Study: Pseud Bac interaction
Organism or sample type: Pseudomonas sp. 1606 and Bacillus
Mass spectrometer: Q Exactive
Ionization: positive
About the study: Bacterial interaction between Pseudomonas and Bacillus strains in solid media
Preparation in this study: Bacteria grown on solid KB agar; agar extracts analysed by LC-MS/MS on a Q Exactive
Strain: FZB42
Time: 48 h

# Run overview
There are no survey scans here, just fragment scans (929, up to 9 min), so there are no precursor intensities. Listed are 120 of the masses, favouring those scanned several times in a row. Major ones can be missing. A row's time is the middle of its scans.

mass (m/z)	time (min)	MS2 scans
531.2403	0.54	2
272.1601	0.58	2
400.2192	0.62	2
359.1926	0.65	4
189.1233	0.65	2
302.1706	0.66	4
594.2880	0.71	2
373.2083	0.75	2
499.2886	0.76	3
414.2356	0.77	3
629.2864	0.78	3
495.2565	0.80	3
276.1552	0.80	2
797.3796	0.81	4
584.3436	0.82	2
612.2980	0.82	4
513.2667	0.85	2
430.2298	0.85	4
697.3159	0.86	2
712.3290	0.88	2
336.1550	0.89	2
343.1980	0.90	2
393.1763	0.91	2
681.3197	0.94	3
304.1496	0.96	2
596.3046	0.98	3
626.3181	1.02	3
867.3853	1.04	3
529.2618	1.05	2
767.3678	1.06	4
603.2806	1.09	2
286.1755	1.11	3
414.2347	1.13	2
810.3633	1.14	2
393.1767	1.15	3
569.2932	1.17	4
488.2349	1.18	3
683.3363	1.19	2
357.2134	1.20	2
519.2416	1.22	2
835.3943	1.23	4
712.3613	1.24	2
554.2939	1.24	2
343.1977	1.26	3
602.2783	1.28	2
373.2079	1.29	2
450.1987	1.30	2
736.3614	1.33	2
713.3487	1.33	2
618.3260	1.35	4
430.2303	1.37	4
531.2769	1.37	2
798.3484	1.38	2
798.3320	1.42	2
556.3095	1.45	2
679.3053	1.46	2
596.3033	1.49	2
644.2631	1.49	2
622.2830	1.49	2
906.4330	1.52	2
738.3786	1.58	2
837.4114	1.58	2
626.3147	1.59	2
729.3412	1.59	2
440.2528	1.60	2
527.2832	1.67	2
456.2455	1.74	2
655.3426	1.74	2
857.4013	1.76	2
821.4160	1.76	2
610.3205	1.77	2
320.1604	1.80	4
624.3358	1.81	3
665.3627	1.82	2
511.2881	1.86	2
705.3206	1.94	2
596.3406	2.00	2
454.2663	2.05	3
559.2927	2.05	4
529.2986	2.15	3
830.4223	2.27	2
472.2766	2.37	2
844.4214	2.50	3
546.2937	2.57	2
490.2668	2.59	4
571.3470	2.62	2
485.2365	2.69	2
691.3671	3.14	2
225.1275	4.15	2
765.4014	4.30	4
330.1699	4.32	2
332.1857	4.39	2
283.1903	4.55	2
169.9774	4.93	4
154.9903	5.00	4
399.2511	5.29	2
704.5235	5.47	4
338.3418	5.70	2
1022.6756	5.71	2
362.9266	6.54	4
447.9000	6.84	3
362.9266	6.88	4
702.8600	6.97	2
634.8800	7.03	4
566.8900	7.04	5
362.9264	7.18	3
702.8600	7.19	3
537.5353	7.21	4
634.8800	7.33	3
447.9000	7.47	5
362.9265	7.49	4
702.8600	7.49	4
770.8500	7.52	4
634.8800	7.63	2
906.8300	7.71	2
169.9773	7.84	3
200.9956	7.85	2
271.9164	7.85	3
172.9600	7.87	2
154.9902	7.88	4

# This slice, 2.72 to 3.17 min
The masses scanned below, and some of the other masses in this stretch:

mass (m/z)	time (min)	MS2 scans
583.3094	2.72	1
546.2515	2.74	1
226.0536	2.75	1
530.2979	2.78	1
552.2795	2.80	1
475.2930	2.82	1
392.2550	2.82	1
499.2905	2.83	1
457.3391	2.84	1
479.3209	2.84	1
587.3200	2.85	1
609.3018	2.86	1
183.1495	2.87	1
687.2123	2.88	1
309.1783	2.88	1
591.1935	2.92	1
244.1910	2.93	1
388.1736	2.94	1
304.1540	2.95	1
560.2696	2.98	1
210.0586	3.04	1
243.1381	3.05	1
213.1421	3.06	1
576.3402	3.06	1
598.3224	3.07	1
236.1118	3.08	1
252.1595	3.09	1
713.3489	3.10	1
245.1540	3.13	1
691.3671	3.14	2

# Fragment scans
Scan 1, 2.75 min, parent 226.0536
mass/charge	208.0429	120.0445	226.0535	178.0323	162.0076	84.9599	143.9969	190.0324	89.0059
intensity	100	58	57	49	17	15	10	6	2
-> Likely formula C10H11NO3S ([M+H]+, ion C10H12NO3S+).
Assigned peaks: 120.0445 C7H6NO+; 178.0323 C9H8NOS+; 190.0324 C10H8NOS+; 208.0429 C10H10NO2S+; 226.0535 C10H12NO3S+ precursor
Structure candidates for C10H11NO3S [M+H]+, most likely first: OCC1N=C(c2ccccc2O)SC1O (in silico) (0.05); Oc1ccccc1C1=NC(C(O)O)CS1 (in silico) (0.04); OCC1(O)CSC(c2ccccc2O)=N1 (in silico) (0.03); not listed (0.88)

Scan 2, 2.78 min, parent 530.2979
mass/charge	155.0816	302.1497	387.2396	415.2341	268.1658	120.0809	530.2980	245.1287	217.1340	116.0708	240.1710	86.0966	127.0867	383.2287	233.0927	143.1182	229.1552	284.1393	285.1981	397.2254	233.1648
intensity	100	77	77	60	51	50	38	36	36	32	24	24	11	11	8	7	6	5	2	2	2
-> Likely formula C27H39N5O6 ([M+H]+, ion C27H40N5O6+).
Assigned peaks: 86.0966 C5H12N+; 116.0708 C5H10NO2+; 120.0809 C8H10N+; 127.0867 C6H11N2O+; 143.1182 C7H15N2O+; 155.0816 C7H11N2O2+; 217.1340 C13H17N2O+; 229.1552 C11H21N2O3+; 233.0927 C12H13N2O3+; 240.1710 C12H22N3O2+; 245.1287 C14H17N2O2+; 268.1658 C13H22N3O3+; 284.1393 C16H18N3O2+; 302.1497 C16H20N3O3+; 383.2287 C18H31N4O5+; 387.2396 C21H31N4O3+; 415.2341 C22H31N4O4+; 530.2980 C27H40N5O6+ precursor
Structure candidates for C27H39N5O6 [M+H]+, most likely first: CCC(C)C(NC(=O)CNC(=O)C1CCCN1C(=O)C(N)Cc1ccccc1)C(=O)N1CCCC1C(=O)O (in silico) (0.13); CC(C)CC(NC(=O)CNC(=O)C1CCCN1C(=O)C(N)Cc1ccccc1)C(=O)N1CCCC1C(=O)O (in silico) (0.06); not listed (0.81)

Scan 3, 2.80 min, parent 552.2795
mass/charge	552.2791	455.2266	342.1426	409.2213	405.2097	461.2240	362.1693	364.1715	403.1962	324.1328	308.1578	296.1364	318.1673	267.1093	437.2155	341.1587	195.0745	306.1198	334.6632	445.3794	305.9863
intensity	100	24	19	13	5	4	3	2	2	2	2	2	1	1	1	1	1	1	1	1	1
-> Elutes with scan 2, and the two masses fit one molecule, C27H39N5O6, as [M+H]+ there and [M+Na]+ here. So this ion is probably C27H39N5NaO6+.
Assigned peaks: 195.0745 C7H12N2NaO3+; 267.1093 C11H15N4O4+; 324.1328 C16H19N3NaO3+; 341.1587 C16H22N4NaO3+; 342.1426 C16H21N3NaO4+; 362.1693 C16H25N3NaO5+; 364.1715 C15H25N4NaO5+•; 403.1962 C18H28N4NaO5+; 405.2097 C18H30N4NaO5+; 409.2213 C21H30N4NaO3+; 437.2155 C22H30N4NaO4+; 455.2266 C22H32N4NaO5+; 461.2240 C20H32N5NaO6+•; 552.2791 C27H39N5NaO6+ precursor
Structure candidates for C27H39N5O6 [M+Na]+, most likely first: CC(C)CC(NC(=O)CNC(=O)C1CCCN1C(=O)C(N)Cc1ccccc1)C(=O)N1CCCC1C(=O)O (in silico) (0.05); CCC(C)C(NC(=O)CNC(=O)C1CCCN1C(=O)C(N)Cc1ccccc1)C(=O)N1CCCC1C(=O)O (in silico) (0.05); not listed (0.90)

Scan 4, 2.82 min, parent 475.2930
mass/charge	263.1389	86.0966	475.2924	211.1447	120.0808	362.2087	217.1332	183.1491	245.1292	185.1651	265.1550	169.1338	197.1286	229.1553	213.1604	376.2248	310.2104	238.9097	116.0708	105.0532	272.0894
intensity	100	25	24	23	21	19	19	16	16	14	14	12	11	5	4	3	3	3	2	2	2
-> Ion formula probably C25H39N4O5+.
Assigned peaks: 86.0966 C5H12N+; 120.0808 C8H10N+; 169.1338 C9H17N2O+; 183.1491 C10H19N2O+; 185.1651 C10H21N2O+; 197.1286 C10H17N2O2+; 211.1447 C11H19N2O2+; 217.1332 C13H17N2O+; 229.1553 C11H21N2O3+; 245.1292 C14H17N2O2+; 263.1389 C14H19N2O3+; 265.1550 C14H21N2O3+; 362.2087 C19H28N3O4+; 475.2924 C25H39N4O5+ precursor

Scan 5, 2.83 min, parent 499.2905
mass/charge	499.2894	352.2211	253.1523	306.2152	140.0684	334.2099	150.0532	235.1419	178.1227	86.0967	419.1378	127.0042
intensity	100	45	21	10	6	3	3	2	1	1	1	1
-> Ion formula probably C25H40N4NaO5+. Another ion of the same compound would help confirm this.
Assigned peaks: 140.0684 C5H11NNaO2+; 150.0532 C6H9NNaO2+; 253.1523 C11H22N2NaO3+; 306.2152 C15H29N3NaO2+; 334.2099 C16H29N3NaO3+; 352.2211 C16H31N3NaO4+; 499.2894 C25H40N4NaO5+ precursor

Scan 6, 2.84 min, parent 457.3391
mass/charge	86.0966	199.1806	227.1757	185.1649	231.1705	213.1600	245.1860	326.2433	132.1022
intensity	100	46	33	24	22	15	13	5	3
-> Likely formula C23H44N4O5 ([M+H]+, ion C23H45N4O5+).
Assigned peaks: 86.0966 C5H12N+; 185.1649 C10H21N2O+; 199.1806 C11H23N2O+; 213.1600 C11H21N2O2+; 227.1757 C12H23N2O2+; 231.1705 C11H23N2O3+; 245.1860 C12H25N2O3+; 326.2433 C17H32N3O3+

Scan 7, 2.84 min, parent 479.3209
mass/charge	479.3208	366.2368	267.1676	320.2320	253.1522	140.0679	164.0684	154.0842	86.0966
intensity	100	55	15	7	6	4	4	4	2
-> Elutes with scan 6, and together they fit one molecule, C23H44N4O5, as [M+H]+ there and [M+Na]+ here. That would make the ion C23H44N4NaO5+.
Assigned peaks: 86.0966 C5H12N+; 140.0679 C5H11NNaO2+; 154.0842 C6H13NNaO2+; 164.0684 C7H11NNaO2+; 253.1522 C11H22N2NaO3+; 267.1676 C12H24N2NaO3+; 320.2320 C16H31N3NaO2+; 366.2368 C17H33N3NaO4+; 479.3208 C23H44N4NaO5+ precursor

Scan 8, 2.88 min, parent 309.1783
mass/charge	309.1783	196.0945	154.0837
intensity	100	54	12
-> Ion formula probably C14H26N2NaO4+.
Assigned peaks: 154.0837 C6H13NNaO2+; 196.0945 C8H15NNaO3+; 309.1783 C14H26N2NaO4+ precursor

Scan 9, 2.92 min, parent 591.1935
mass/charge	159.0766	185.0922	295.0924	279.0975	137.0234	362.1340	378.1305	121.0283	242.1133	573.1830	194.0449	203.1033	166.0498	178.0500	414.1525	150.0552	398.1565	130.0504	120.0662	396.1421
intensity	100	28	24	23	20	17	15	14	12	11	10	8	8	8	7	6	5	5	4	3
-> Likely formula C26H30N4O12 ([M+H]+, ion C26H31N4O12+).
Assigned peaks: 121.0283 C7H5O2+; 130.0504 C5H8NO3+; 137.0234 C7H5O3+; 150.0552 C8H8NO2+; 159.0766 C6H11N2O3+; 166.0498 C8H8NO3+; 178.0500 C9H8NO3+; 185.0922 C8H13N2O3+; 194.0449 C9H8NO4+; 203.1033 C8H15N2O4+; 242.1133 C10H16N3O4+; 279.0975 C13H15N2O5+; 295.0924 C13H15N2O6+; 362.1340 C17H20N3O6+; 378.1305 C17H20N3O7+; 398.1565 C17H24N3O8+; 573.1830 C26H29N4O11+
Structure candidates for C26H30N4O12 [M+H]+, most likely first: CC(O)C(NC(=O)CNC(=O)c1cccc(O)c1O)C(=O)OC(C)C(NC(=O)CNC(=O)c1ccccc1O)C(=O)O (in silico) (0.11); CC(O)C(NC(=O)CNC(=O)c1cccc(O)c1O)C(=O)OC(C)C(NC(=O)CNC(=O)c1cccc(O)c1)C(=O)O (in silico) (0.03); not listed (0.86)

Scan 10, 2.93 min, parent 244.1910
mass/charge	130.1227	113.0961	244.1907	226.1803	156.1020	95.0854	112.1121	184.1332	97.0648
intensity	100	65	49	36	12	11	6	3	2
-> Likely formula C13H25NO3 ([M+H]+, ion C13H26NO3+).
Assigned peaks: 95.0854 C7H11+; 112.1121 C7H14N+; 113.0961 C7H13O+; 130.1227 C7H16NO+; 156.1020 C8H14NO2+; 226.1803 C13H24NO2+; 244.1907 C13H26NO3+ precursor
Structure candidates for C13H25NO3 [M+H]+, most likely first: 6-hydroxy-N-(6-oxoheptyl)hexanamide, CC(=O)CCCCCNC(=O)CCCCCO (0.50); not listed (0.50)

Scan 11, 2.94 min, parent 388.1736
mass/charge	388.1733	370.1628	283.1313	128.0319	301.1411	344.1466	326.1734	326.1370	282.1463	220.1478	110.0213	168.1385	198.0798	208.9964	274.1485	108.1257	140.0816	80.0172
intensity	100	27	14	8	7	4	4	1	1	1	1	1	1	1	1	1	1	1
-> Likely formula C19H27NO6 ([M+Na]+, ion C19H27NNaO6+).
Assigned peaks: 128.0319 C3H7NNaO3+; 282.1463 C16H21NNaO2+; 283.1313 C16H20NaO3+; 301.1411 C16H22NaO4+; 326.1370 C17H21NNaO4+; 326.1734 C18H25NNaO3+; 344.1466 C17H23NNaO5+; 370.1628 C19H25NNaO5+; 388.1733 C19H27NNaO6+ precursor

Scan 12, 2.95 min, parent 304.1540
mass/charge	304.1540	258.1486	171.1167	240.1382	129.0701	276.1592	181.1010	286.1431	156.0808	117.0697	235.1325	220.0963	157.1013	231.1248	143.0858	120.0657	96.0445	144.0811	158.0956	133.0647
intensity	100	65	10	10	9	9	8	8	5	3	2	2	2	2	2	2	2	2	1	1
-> The ion is C17H22NO4+.
Assigned peaks: 117.0697 C9H9+; 129.0701 C10H9+; 156.0808 C11H10N+; 171.1167 C13H15+; 181.1010 C14H13+; 240.1382 C16H18NO+; 258.1486 C16H20NO2+; 276.1592 C16H22NO3+; 286.1431 C17H20NO3+; 304.1540 C17H22NO4+ precursor

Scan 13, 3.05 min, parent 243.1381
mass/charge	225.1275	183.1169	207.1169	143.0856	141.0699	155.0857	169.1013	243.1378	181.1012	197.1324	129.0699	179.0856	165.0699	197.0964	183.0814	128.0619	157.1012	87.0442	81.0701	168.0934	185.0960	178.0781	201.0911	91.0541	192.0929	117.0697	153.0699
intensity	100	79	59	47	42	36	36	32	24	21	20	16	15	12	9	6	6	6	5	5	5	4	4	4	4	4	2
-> The ion is C16H19O2+.
Assigned peaks: 81.0701 C6H9+; 87.0442 C4H7O2+; 91.0541 C7H7+; 129.0699 C10H9+; 141.0699 C11H9+; 143.0856 C11H11+; 155.0857 C12H11+; 157.1012 C12H13+; 165.0699 C13H9+; 169.1013 C13H13+; 179.0856 C14H11+; 181.1012 C14H13+; 183.0814 C13H11O+; 183.1169 C14H15+; 185.0960 C13H13O+; 197.0964 C14H13O+; 197.1324 C15H17+; 201.0911 C13H13O2+; 207.1169 C16H15+; 225.1275 C16H17O+; 243.1378 C16H19O2+ precursor

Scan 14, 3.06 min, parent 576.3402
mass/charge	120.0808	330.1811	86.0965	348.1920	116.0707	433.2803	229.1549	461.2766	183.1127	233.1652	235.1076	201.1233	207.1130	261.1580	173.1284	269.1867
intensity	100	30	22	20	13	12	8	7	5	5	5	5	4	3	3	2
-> Likely formula C29H45N5O7 ([M+H]+, ion C29H46N5O7+). Likely class: Polypeptides.
Assigned peaks: 86.0965 C5H12N+; 116.0707 C5H10NO2+; 120.0808 C8H10N+; 183.1127 C9H15N2O2+; 201.1233 C9H17N2O3+; 207.1130 C11H15N2O2+; 229.1549 C11H21N2O3+; 233.1652 C14H21N2O+; 235.1076 C12H15N2O3+; 330.1811 C18H24N3O3+; 348.1920 C18H26N3O4+; 433.2803 C23H37N4O4+; 461.2766 C24H37N4O5+
Structure candidates for C29H45N5O7 [M+H]+, most likely first: CCC(C)C(NC(=O)C(CC(C)C)NC(=O)C(CO)NC(=O)C(N)Cc1ccccc1)C(=O)N1CCCC1C(=O)O (in silico) (0.06); CCC(C)C(NC(=O)C(N)Cc1ccccc1)C(=O)NC(CO)C(=O)NC(C(=O)N1CCCC1C(=O)O)C(C)CC (in silico) (0.04); not listed (0.90)

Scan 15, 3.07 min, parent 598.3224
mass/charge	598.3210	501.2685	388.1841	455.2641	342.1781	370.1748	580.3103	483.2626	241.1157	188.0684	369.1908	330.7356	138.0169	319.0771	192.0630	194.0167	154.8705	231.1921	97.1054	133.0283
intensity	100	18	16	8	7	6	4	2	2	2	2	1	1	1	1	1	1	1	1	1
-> Appears at about the same time as scan 14, and together they fit one molecule, C29H45N5O7, as [M+H]+ there and [M+Na]+ here. So this ion is probably C29H45N5NaO7+.
Assigned peaks: 133.0283 C8H5O2+; 138.0169 C4H5NNaO3+; 188.0684 C9H11NNaO2+; 192.0630 C8H11NNaO3+; 241.1157 C9H18N2NaO4+; 370.1748 C18H25N3NaO4+; 501.2685 C24H38N4NaO6+; 580.3103 C29H43N5NaO6+; 598.3210 C29H45N5NaO7+ precursor

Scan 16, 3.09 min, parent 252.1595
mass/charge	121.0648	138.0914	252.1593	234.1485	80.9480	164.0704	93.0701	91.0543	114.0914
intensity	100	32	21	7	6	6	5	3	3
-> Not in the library, but it fragments like 3-hydroxypentanoyl tyramine (CCC(O)CC(=O)NCCc1ccc(O)cc1) offset by +14.0157 = +CH2. (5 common, 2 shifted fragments) So [M+H]+ of C14H21NO3. Reads as one more CH2 (methylated form or homolog).
Assigned peaks: 91.0543 C7H7+; 93.0701 C7H9+; 114.0914 C6H12NO+; 121.0648 C8H9O+; 138.0914 C8H12NO+; 164.0704 C9H10NO2+; 234.1485 C14H20NO2+; 252.1593 C14H22NO3+ precursor

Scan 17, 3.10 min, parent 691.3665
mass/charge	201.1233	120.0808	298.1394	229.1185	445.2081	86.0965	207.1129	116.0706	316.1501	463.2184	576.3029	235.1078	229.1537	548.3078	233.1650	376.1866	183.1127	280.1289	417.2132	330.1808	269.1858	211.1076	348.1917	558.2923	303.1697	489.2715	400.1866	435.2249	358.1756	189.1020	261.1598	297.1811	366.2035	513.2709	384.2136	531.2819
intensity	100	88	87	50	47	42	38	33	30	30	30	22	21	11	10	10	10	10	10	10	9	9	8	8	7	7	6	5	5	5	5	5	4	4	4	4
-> Likely formula C33H50N6O10 ([M+H]+, ion C33H51N6O10+). Likely class: Polypeptides.
Assigned peaks: 86.0965 C5H12N+; 116.0706 C5H10NO2+; 120.0808 C8H10N+; 183.1127 C9H15N2O2+; 189.1020 C11H13N2O+; 201.1233 C9H17N2O3+; 207.1129 C11H15N2O2+; 211.1076 C10H15N2O3+; 229.1185 C10H17N2O4+; 233.1650 C14H21N2O+; 235.1078 C12H15N2O3+; 261.1598 C15H21N2O2+; 269.1858 C14H25N2O3+; 280.1289 C13H18N3O4+; 297.1811 C15H25N2O4+; 298.1394 C13H20N3O5+; 303.1697 C17H23N2O3+; 316.1501 C13H22N3O6+; 330.1808 C18H24N3O3+; 348.1917 C18H26N3O4+; 358.1756 C19H24N3O4+; 366.2035 C18H28N3O5+; 376.1866 C19H26N3O5+; 400.1866 C21H26N3O5+; 435.2249 C21H31N4O6+; 463.2184 C22H31N4O7+; 548.3078 C27H42N5O7+; 558.2923 C28H40N5O7+; 576.3029 C28H42N5O8+

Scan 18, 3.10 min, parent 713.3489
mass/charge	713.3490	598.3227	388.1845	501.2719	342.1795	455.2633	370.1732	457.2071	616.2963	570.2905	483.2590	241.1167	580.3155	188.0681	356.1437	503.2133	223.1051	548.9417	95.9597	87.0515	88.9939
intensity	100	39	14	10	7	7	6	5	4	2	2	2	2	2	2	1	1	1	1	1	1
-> Elutes with scan 17, and the two masses fit one molecule, C33H50N6O10, as [M+H]+ there and [M+Na]+ here. That would make the ion C33H50N6NaO10+.
Assigned peaks: 188.0681 C9H11NNaO2+; 342.1795 C17H25N3NaO3+; 580.3155 C31H42N5O6+; 713.3490 C33H50N6NaO10+ precursor

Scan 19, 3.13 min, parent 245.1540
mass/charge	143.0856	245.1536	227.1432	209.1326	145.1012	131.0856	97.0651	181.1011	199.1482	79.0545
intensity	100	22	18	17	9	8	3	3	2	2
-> The ion is C16H21O2+.
Assigned peaks: 131.0856 C10H11+; 143.0856 C11H11+; 145.1012 C11H13+; 209.1326 C16H17+; 227.1432 C16H19O+; 245.1536 C16H21O2+ precursor

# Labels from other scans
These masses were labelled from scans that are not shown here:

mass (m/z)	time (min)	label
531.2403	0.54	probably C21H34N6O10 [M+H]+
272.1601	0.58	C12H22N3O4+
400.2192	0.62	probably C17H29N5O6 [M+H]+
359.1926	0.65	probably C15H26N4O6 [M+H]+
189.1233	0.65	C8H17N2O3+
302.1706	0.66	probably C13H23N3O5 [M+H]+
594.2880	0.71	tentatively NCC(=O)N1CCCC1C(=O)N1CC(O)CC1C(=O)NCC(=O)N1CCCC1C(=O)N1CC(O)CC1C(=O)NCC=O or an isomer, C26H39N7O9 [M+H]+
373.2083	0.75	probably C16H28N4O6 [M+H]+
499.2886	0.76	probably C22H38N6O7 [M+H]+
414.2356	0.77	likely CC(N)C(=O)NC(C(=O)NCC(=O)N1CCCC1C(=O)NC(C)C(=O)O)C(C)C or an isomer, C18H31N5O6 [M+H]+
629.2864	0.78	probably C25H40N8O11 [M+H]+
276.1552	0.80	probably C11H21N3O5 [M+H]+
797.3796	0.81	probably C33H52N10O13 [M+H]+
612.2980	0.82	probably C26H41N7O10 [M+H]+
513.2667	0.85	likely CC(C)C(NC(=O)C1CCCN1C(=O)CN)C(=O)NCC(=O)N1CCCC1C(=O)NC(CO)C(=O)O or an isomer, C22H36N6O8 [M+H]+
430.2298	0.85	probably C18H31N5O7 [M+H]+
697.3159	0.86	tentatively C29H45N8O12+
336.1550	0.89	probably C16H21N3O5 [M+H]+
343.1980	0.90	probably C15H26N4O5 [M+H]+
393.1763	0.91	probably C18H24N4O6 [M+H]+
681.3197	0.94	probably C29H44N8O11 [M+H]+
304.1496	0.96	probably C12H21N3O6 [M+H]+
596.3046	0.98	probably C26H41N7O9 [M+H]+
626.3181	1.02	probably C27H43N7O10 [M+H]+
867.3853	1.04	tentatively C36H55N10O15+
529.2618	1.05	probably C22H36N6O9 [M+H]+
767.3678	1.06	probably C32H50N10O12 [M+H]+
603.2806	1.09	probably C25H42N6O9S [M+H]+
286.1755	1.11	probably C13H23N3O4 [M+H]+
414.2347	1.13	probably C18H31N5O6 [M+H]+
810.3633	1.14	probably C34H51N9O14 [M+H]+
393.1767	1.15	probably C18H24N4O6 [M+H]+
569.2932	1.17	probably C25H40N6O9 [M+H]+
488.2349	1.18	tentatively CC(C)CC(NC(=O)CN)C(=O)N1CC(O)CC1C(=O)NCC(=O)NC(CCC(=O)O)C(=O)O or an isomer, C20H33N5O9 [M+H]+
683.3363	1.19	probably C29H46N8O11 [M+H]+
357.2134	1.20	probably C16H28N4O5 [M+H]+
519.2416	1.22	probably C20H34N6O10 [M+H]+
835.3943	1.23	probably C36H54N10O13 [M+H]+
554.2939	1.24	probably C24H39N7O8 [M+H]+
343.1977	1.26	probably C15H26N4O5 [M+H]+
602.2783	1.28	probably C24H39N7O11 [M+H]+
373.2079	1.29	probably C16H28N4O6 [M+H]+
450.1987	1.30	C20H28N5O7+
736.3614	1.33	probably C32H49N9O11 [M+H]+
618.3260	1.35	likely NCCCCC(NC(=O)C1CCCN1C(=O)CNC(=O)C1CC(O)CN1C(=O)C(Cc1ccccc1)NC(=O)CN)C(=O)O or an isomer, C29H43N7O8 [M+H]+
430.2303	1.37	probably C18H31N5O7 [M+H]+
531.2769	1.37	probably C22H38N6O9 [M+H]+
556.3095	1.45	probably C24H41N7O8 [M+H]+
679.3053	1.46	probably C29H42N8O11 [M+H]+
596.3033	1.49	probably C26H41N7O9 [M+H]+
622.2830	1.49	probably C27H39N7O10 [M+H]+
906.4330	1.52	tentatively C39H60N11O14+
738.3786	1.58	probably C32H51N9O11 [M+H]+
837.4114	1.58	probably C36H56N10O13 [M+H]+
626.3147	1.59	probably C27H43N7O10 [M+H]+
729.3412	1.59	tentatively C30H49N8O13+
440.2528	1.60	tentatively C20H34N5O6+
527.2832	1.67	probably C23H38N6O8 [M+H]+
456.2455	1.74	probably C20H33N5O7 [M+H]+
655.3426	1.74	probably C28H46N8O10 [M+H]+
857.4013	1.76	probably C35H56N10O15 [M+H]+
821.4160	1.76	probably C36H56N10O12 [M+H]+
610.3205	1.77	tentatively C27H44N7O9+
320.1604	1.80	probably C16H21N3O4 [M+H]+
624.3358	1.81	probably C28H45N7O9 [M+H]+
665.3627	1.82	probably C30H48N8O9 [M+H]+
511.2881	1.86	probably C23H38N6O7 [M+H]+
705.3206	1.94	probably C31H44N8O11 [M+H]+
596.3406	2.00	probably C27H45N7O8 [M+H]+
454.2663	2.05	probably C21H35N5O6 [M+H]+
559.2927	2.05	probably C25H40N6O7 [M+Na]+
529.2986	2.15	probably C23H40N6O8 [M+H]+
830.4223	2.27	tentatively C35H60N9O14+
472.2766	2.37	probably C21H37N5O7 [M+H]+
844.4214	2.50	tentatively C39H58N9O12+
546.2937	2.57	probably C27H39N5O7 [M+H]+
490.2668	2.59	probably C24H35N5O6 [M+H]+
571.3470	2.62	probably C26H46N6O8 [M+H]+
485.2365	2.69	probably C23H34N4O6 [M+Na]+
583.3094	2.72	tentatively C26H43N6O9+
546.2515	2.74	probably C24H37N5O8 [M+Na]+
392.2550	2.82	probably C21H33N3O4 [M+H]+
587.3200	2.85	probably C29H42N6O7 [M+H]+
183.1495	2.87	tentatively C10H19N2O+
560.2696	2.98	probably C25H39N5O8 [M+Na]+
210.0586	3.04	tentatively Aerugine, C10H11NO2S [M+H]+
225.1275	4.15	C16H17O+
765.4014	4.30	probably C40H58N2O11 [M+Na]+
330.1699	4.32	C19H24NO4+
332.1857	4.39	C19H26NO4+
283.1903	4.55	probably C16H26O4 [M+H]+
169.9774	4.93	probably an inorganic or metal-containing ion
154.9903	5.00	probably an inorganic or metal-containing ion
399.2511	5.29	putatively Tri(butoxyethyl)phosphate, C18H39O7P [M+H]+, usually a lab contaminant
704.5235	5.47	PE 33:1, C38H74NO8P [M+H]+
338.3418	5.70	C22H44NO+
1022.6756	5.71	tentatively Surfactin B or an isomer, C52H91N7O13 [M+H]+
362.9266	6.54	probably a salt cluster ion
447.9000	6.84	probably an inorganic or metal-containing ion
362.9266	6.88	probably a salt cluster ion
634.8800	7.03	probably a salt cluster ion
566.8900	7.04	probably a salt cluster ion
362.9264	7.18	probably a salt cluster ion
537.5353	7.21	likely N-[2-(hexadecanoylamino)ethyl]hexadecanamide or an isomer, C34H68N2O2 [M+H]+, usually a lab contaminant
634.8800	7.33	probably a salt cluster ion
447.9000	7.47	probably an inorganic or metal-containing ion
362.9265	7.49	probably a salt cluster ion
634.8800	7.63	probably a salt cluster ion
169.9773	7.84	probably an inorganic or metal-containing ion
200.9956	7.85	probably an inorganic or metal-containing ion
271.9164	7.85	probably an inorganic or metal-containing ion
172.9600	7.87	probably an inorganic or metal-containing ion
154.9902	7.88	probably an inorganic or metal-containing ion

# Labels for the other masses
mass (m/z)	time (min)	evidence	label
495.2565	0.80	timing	probably [M+H-H2O]+ of the molecule that gives 513.2667 (C22H36N6O8)
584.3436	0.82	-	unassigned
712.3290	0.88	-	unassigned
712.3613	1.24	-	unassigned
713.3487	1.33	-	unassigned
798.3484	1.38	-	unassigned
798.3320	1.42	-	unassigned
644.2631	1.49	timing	probably [M+Na]+ of the molecule that gives 622.2830 (C27H39N7O10)
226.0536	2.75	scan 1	probably C10H11NO3S [M+H]+
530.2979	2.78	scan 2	probably C27H39N5O6 [M+H]+
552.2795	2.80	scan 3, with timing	probably [M+Na]+ of the molecule that gives 530.2979 (C27H39N5O6)
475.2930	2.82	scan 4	tentatively C25H39N4O5+
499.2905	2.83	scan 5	tentatively C25H40N4NaO5+
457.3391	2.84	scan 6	probably C23H44N4O5 [M+H]+
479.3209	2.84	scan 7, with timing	probably [M+Na]+ of the molecule that gives 457.3391 (C23H44N4O5)
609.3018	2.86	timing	probably [M+Na]+ of the molecule that gives 587.3200 (C29H42N6O7)
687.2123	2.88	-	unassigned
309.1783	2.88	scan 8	tentatively C14H26N2NaO4+
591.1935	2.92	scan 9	probably C26H30N4O12 [M+H]+
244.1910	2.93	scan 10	probably C13H25NO3 [M+H]+
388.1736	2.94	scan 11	probably C19H27NO6 [M+Na]+
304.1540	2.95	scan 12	C17H22NO4+
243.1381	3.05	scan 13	C16H19O2+
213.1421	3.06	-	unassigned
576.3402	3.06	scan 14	probably C29H45N5O7 [M+H]+
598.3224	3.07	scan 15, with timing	probably [M+Na]+ of the molecule that gives 576.3402 (C29H45N5O7)
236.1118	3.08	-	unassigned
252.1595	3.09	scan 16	probably C14H21NO3 [M+H]+
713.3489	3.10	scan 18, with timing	probably [M+Na]+ of the molecule that gives 691.3671 (C33H50N6O10)
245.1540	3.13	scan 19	C16H21O2+
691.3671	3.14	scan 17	probably C33H50N6O10 [M+H]+
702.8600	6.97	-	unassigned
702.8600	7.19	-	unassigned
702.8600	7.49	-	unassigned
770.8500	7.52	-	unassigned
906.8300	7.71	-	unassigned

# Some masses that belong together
- At 0.85 min, 2 masses probably come from one molecule, likely CC(C)C(NC(=O)C1CCCN1C(=O)CN)C(=O)NCC(=O)N1CCCC1C(=O)NC(CO)C(=O)O or an isomer (C22H36N6O8): 513.2667 [M+H]+ and 495.2565 [M+H-H2O]+.
- At 1.49 min, 2 masses probably come from one molecule, C27H39N7O10: 622.2830 [M+H]+ and 644.2631 [M+Na]+.
- At 2.78 min, 2 masses probably come from one molecule, C27H39N5O6: 530.2979 [M+H]+ and 552.2795 [M+Na]+.
- At 2.84 min, 2 masses probably come from one molecule, C23H44N4O5: 457.3391 [M+H]+ and 479.3209 [M+Na]+.
- At 2.85 min, 2 masses probably come from one molecule, C29H42N6O7: 587.3200 [M+H]+ and 609.3018 [M+Na]+.
- At 3.06 min, 2 masses probably come from one molecule, C29H45N5O7: 576.3402 [M+H]+ and 598.3224 [M+Na]+.
- At 3.14 min, 2 masses probably come from one molecule, C33H50N6O10: 691.3671 [M+H]+ and 713.3489 [M+Na]+.